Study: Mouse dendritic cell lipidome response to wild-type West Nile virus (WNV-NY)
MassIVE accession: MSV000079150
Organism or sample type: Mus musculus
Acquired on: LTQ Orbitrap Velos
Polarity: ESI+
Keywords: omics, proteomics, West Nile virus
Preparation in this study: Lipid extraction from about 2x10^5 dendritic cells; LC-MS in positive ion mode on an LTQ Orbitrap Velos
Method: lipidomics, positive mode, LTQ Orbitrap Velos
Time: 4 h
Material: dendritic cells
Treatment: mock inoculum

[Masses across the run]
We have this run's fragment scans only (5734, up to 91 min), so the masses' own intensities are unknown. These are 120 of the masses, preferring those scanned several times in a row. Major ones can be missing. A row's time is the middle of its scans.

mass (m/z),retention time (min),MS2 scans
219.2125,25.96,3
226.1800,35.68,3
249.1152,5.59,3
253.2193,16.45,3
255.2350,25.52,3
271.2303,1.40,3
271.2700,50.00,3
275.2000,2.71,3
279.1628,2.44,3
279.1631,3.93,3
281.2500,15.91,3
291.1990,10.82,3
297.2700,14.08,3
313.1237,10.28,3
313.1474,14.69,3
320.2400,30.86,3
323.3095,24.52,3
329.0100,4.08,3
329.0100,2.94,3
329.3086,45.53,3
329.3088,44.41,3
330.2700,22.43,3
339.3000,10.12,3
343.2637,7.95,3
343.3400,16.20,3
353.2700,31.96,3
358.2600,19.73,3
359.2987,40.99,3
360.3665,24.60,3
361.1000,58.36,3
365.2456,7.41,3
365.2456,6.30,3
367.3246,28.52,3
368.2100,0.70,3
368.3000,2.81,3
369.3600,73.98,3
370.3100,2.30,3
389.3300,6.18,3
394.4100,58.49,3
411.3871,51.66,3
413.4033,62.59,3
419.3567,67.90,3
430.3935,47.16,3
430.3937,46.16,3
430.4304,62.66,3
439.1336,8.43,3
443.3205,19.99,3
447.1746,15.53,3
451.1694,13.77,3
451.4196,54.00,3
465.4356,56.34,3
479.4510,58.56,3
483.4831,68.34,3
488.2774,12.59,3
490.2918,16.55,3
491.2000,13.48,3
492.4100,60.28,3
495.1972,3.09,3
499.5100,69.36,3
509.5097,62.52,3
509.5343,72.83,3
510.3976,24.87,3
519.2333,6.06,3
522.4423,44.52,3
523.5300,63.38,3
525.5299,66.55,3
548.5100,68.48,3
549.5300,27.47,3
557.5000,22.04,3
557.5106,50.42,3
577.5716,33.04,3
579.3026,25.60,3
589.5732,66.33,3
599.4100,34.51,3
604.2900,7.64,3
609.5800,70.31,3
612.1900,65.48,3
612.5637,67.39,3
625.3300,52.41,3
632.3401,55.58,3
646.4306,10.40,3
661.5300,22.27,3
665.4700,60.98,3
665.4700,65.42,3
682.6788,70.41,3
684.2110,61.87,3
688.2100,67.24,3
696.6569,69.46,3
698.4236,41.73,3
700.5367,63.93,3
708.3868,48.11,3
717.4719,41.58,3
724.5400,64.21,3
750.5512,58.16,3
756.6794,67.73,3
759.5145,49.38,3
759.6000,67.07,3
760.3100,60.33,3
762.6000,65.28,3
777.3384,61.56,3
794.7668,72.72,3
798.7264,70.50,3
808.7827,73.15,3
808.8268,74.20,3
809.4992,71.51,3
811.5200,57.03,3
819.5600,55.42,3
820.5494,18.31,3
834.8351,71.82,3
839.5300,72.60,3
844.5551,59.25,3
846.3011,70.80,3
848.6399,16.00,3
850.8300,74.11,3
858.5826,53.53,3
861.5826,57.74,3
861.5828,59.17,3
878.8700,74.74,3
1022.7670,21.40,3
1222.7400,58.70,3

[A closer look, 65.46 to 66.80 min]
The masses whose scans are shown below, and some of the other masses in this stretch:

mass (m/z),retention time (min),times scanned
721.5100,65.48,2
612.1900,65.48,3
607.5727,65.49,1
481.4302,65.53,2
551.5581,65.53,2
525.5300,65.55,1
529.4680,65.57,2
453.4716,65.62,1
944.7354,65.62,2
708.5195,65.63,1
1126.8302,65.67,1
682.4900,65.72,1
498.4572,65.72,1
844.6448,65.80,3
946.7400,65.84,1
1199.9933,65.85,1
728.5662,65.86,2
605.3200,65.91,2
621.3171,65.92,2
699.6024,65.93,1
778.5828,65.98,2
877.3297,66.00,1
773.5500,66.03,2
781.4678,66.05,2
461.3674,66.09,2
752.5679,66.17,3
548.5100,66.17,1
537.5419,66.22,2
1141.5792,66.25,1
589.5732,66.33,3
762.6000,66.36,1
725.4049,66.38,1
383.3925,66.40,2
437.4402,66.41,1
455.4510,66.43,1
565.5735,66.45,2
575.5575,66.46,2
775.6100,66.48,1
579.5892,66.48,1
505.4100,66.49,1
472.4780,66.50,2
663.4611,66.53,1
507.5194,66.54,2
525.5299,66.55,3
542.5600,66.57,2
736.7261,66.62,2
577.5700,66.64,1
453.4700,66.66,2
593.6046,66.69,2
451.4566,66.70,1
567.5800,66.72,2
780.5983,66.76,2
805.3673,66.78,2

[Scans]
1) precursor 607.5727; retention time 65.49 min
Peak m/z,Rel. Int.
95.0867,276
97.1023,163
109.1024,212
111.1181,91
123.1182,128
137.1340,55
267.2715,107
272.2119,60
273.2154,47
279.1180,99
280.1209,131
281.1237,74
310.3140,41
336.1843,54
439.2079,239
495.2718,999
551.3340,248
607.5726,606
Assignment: Best ion formula, uncertain: C39H75O4+.

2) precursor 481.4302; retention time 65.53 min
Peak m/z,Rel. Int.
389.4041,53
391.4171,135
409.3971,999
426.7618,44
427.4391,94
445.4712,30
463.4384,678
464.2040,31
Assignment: The ion is C30H57O4+. This scan alone may not settle the call. Some main peaks are unassigned, so the spectrum may be mixed.

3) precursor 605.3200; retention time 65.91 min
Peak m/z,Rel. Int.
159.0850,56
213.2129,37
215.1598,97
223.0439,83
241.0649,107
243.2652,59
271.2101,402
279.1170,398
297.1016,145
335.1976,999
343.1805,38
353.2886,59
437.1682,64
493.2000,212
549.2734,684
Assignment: Likely Bis (2,4-di-tert-butylphenyl) pentaerythritol diphosphite, CC(C)(C)c1ccc(OP2OCC3(CO2)COP(Oc2ccc(C(C)(C)C)cc2C(C)(C)C)OC3)c(C(C)(C)C)c1 (C33H50O6P2, [M+H]+).
Candidates for C33H50O6P2 [M+H]+, with the chance of each: 0.79 Bis (2,4-di-tert-butylphenyl) pentaerythritol diphosphite, CC(C)(C)c1ccc(OP2OCC3(CO2)COP(Oc2ccc(C(C)(C)C)cc2C(C)(C)C)OC3)c(C(C)(C)C)c1; 0.21 something else
Peaks: 437.1682: C22H31O5P2+ (C11H20O lost); 353.2886: C25H37O+; 271.2101: C19H27O+

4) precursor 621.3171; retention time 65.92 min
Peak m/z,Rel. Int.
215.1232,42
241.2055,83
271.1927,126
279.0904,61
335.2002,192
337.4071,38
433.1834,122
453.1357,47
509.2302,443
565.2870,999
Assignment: C33H51O7P2+; most likely C33H50O7P2 as [M+H]+. No structure assigned. This scan alone may not settle the call.
Candidates for C33H50O7P2 [M+H]+, with the chance of each: 0.29 CC(C)(C)c1ccc(OP2OCC3(CO2)COP(=O)(Oc2ccc(C(C)(C)C)cc2C(C)(C)C)OC3)c(C(C)(C)C)c1; 0.03 CC(C)(C)c1ccc(OP2(=O)OCC3(CO2)COP(=O)(c2ccc(C(C)(C)C)cc2C(C)(C)C)OC3)c(C(C)(C)C)c1 (in silico); 0.68 something else
Peaks: 565.2870: C30H47O6P2+ (C3H4O lost); 509.2302: C26H39O6P2+ (C7H12O lost); 271.1927: C15H27O4+

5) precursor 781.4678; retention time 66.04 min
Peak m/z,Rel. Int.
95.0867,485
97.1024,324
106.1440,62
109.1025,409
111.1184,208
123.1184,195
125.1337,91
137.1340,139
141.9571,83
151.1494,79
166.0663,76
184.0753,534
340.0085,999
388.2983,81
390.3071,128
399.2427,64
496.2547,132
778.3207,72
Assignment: Fragments with one fitting formula: 151.1494 C11H19+, 137.1340 C10H17+, 125.1337 C9H17+, 123.1184 C9H15+, 111.1184 C8H15+, 109.1025 C8H13+, 97.1024 C7H13+, 95.0867 C7H11+.

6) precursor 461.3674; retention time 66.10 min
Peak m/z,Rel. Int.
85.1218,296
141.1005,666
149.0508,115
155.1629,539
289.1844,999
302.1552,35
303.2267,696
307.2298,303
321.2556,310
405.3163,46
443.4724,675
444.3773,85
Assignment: Best ion formula, uncertain: C29H49O4+. Some main peaks are unassigned, so the spectrum may be mixed.

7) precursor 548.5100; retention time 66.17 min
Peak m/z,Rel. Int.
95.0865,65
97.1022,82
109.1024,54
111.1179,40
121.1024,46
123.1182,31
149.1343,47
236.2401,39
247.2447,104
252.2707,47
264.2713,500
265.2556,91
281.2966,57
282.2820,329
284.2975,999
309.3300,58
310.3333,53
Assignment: ceramide; Cer 18:1;O2/17:2; C35H65NO3; [M+H]+. Double-bond positions are not determined.
Peaks: 284.2975: C18H38NO+; 282.2820: C18H36NO+; 265.2556: C18H33O+; 264.2713: C18H34N+; 252.2707: C17H34N+; 247.2447: C18H31+; 149.1343: C11H17+; 121.1024: C9H13+; 111.1179: C8H15+; 109.1024: C8H13+; 97.1022: C7H13+; 95.0865: C7H11+

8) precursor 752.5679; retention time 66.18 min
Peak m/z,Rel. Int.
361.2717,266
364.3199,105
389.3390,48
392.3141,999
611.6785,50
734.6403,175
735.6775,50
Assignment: Best ion formula, uncertain: C43H79NO7P+.

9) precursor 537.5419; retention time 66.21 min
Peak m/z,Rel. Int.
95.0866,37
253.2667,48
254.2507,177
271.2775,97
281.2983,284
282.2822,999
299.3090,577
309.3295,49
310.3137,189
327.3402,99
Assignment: C34H69N2O2+; most likely C34H68N2O2 as [M+H]+. No structure assigned. Likely class: Fatty Acyls.
Peaks: 327.3402: C20H43N2O+; 310.3137: C20H40NO+; 309.3295: C20H41N2+; 299.3090: C18H39N2O+; 282.2822: C18H36NO+; 281.2983: C18H37N2+; 271.2775: C16H35N2O+; 254.2507: C16H32NO+; 253.2667: C16H33N2+

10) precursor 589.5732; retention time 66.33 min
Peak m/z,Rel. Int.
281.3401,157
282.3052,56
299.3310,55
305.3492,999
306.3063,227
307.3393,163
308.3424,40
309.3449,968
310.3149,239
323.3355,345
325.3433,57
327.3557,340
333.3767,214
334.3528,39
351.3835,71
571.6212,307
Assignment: The ion is C38H73N2O2+. This scan alone may not settle the call. Some main peaks are unassigned, so the spectrum may be mixed.

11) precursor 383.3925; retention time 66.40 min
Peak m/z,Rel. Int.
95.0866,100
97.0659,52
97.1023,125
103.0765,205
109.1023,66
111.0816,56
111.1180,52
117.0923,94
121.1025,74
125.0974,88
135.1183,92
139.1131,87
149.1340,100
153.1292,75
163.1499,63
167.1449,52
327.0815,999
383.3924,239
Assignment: C25H51O2+; most likely C25H50O2 as [M+H]+. No structure assigned.

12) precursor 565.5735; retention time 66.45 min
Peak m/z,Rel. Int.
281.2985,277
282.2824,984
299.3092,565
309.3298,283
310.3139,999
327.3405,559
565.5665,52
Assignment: Likely N-[2-(hexadecanoylamino)ethyl]octadecanamide, CCCCCCCCCCCCCCCCCC(=O)NCCNC(=O)CCCCCCCCCCCCCCC or a close isomer (C36H72N2O2, [M+H]+). Likely class: Fatty Acyls.
Peaks: 565.5665: C36H73N2O2+ precursor; 327.3405: C20H43N2O+; 310.3139: C20H40NO+; 309.3298: C20H41N2+; 299.3092: C18H39N2O+; 282.2824: C18H36NO+; 281.2985: C18H37N2+

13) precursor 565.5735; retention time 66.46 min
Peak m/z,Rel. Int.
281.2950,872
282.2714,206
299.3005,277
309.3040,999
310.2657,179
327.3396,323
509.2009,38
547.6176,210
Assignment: The ion is C36H73N2O2+. This scan alone may not settle the call.

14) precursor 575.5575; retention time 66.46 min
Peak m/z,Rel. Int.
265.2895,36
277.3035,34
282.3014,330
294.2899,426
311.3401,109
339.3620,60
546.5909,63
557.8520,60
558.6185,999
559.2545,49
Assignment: The ion is C37H71N2O2+. This scan alone may not settle the call. Some main peaks are unassigned, so the spectrum may be mixed.

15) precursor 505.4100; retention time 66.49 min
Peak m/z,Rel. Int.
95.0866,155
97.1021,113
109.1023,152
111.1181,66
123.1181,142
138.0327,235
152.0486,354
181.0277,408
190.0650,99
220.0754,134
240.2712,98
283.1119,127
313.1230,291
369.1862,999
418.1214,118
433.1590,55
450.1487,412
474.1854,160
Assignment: Fragments with one fitting formula: 123.1181 C9H15+, 111.1181 C8H15+, 109.1023 C8H13+, 97.1021 C7H13+, 95.0866 C7H11+.

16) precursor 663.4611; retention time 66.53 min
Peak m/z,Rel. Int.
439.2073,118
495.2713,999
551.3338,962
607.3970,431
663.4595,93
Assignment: Likely Tris(2,4-di-tert-butylphenyl)phosphate, CC(C)(C)c1ccc(OP(=O)(Oc2ccc(C(C)(C)C)cc2C(C)(C)C)Oc2ccc(C(C)(C)C)cc2C(C)(C)C)c(C(C)(C)C)c1 (C42H63O4P, [M+H]+). Likely class: Organic phosphoric acids and derivatives.
Candidates for C42H63O4P [M+H]+, with the chance of each: 0.80 Tris(2,4-di-tert-butylphenyl)phosphate, CC(C)(C)c1ccc(OP(=O)(Oc2ccc(C(C)(C)C)cc2C(C)(C)C)Oc2ccc(C(C)(C)C)cc2C(C)(C)C)c(C(C)(C)C)c1; 0.04 tris(3,5-ditert-butylphenyl) phosphate, CC(C)(C)c1cc(OP(=O)(Oc2cc(C(C)(C)C)cc(C(C)(C)C)c2)Oc2cc(C(C)(C)C)cc(C(C)(C)C)c2)cc(C(C)(C)C)c1; 0.16 something else
Peaks: 663.4595: C42H64O4P+ precursor; 607.3970: C38H56O4P+ (C4H8 lost); 551.3338: C34H48O4P+ (C8H16 lost); 495.2713: C30H40O4P+ (C12H24 lost); 439.2073: C26H32O4P+

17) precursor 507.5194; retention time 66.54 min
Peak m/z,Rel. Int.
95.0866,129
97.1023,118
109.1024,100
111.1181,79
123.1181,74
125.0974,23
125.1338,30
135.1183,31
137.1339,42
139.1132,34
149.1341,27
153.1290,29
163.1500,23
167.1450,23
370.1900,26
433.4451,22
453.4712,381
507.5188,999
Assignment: Best ion formula, uncertain: C34H67O2+.
Peaks: 507.5188: C34H67O2+ precursor; 453.4712: C30H61O2+ (C4H6 lost); 433.4451: C30H57O+ (C4H10O lost); 167.1450: C11H19O+; 163.1500: C12H19+; 153.1290: C10H17O+; 149.1341: C11H17+; 139.1132: C9H15O+; 137.1339: C10H17+; 135.1183: C10H15+; 125.1338: C9H17+; 125.0974: C8H13O+; 123.1181: C9H15+; 111.1181: C8H15+; 109.1024: C8H13+; 97.1023: C7H13+; 95.0866: C7H11+

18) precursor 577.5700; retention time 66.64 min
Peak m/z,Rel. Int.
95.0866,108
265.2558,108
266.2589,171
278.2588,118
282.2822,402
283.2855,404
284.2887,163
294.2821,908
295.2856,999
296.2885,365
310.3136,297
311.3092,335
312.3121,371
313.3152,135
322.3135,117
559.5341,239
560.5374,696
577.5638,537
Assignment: Fragments with one fitting formula: 95.0866 C7H11+.

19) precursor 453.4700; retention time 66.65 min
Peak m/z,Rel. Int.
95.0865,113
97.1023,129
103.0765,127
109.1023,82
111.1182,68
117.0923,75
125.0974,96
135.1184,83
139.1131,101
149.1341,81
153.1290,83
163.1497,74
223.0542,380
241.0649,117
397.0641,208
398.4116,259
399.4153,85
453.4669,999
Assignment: Fragments with one fitting formula: 163.1497 C12H19+, 149.1341 C11H17+, 135.1184 C10H15+, 111.1182 C8H15+, 109.1023 C8H13+, 97.1023 C7H13+, 95.0865 C7H11+.

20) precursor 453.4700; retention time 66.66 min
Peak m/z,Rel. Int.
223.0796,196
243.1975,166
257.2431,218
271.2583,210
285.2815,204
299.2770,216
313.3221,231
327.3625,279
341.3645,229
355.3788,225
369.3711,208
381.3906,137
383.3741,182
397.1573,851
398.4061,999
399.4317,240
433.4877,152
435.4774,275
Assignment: Best ion formula, uncertain: C30H61O2+. Some main peaks are unassigned, so the spectrum may be mixed.

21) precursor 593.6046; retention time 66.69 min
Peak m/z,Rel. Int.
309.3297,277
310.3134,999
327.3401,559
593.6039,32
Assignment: Likely CCCCCCCCCCCCCCCCCC(=O)NCCNC(=O)CCCCCCCCCCCCCCCCC or a close isomer (C38H76N2O2, [M+H]+). Likely class: Fatty Acyls.
Peaks: 593.6039: C38H77N2O2+ precursor; 327.3401: C20H43N2O+; 310.3134: C20H40NO+; 309.3297: C20H41N2+

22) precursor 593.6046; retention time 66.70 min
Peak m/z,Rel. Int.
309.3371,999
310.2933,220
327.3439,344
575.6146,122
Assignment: The ion is C38H77N2O2+. This scan alone may not settle the call.

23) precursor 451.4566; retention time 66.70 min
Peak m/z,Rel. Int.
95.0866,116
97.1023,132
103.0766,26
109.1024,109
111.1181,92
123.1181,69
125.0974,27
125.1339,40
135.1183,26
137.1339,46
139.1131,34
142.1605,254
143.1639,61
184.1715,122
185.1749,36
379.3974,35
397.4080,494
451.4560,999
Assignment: Fragments with one fitting formula: 142.1605 C9H20N+, 137.1339 C10H17+, 135.1183 C10H15+, 125.1339 C9H17+, 123.1181 C9H15+, 111.1181 C8H15+, 109.1024 C8H13+, 97.1023 C7H13+, 95.0866 C7H11+.

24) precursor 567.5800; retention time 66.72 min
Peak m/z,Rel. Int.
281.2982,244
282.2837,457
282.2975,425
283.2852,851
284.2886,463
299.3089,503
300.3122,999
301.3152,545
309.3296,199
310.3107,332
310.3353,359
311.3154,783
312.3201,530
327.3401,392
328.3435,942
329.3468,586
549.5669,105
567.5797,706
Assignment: Best ion formula, uncertain: C36H73N2O2+. What was isolated is the M+2 isotope of that ion.

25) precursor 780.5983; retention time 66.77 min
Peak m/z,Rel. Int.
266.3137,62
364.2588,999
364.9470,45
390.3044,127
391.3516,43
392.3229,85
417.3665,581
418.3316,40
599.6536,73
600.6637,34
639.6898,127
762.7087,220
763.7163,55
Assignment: Best ion formula, uncertain: C45H83NO7P+. Likely class: Glycerophospholipids.
Peaks: 599.6536: C43H83+ (C2NO7P lost); 392.3229: C24H42NO3+; 390.3044: C24H40NO3+

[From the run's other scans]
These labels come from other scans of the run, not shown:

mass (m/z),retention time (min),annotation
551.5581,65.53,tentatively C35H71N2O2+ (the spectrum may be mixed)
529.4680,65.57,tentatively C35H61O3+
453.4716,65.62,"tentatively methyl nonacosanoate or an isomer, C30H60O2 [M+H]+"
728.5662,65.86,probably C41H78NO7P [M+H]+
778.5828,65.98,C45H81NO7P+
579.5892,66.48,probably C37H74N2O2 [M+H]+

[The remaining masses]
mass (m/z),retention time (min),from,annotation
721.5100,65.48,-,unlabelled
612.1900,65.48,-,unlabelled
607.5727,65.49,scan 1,tentatively C39H75O4+
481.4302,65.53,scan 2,probably C30H57O4+ (the spectrum may be mixed)
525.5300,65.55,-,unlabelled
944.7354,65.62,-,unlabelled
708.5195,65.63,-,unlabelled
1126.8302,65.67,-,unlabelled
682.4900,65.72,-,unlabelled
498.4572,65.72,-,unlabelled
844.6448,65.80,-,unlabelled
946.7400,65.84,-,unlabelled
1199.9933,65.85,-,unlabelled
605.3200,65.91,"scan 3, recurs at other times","likely Bis (2,4-di-tert-butylphenyl) pentaerythritol diphosphite, C33H50O6P2 [M+H]+, usually a lab contaminant (perhaps background, or a peak's tail)"
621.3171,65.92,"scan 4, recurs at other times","probably C33H50O7P2 [M+H]+ (perhaps background, or a peak's tail)"
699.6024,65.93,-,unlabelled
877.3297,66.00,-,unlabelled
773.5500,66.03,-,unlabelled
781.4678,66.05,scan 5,unlabelled
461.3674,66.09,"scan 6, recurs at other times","tentatively C29H49O4+ (the spectrum may be mixed) (perhaps background, or a peak's tail)"
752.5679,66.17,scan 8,tentatively C43H79NO7P+
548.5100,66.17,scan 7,"Cer 18:1;O2/17:2, C35H65NO3 [M+H]+"
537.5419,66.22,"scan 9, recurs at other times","probably C34H68N2O2 [M+H]+ (perhaps background, or a peak's tail)"
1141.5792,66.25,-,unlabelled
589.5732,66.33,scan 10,probably C38H73N2O2+ (the spectrum may be mixed)
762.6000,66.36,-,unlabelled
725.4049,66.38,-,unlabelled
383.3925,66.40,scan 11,probably C25H50O2 [M+H]+
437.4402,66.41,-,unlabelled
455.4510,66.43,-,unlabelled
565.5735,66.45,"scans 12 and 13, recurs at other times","likely N-[2-(hexadecanoylamino)ethyl]octadecanamide or an isomer, C36H72N2O2 [M+H]+, usually a lab contaminant (perhaps background, or a peak's tail)"
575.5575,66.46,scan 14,probably C37H71N2O2+ (the spectrum may be mixed)
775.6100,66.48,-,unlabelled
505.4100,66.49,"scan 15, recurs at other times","unlabelled (perhaps background, or a peak's tail)"
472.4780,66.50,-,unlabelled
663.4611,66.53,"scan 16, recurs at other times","likely Tris(2,4-di-tert-butylphenyl)phosphate, C42H63O4P [M+H]+, usually a lab contaminant (perhaps background, or a peak's tail)"
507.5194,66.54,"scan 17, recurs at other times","tentatively C34H67O2+ (perhaps background, or a peak's tail)"
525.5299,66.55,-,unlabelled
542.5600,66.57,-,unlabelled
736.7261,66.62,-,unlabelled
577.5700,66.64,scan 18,unlabelled
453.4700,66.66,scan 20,tentatively C30H61O2+ (the spectrum may be mixed)
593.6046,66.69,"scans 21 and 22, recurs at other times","likely CCCCCCCCCCCCCCCCCC(=O)NCCNC(=O)CCCCCCCCCCCCCCCCC or an isomer, C38H76N2O2 [M+H]+, usually a lab contaminant (perhaps background, or a peak's tail)"
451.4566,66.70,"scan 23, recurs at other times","unlabelled (perhaps background, or a peak's tail)"
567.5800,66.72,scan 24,perhaps an isotope peak of C36H73N2O2+
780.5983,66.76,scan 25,tentatively C45H83NO7P+
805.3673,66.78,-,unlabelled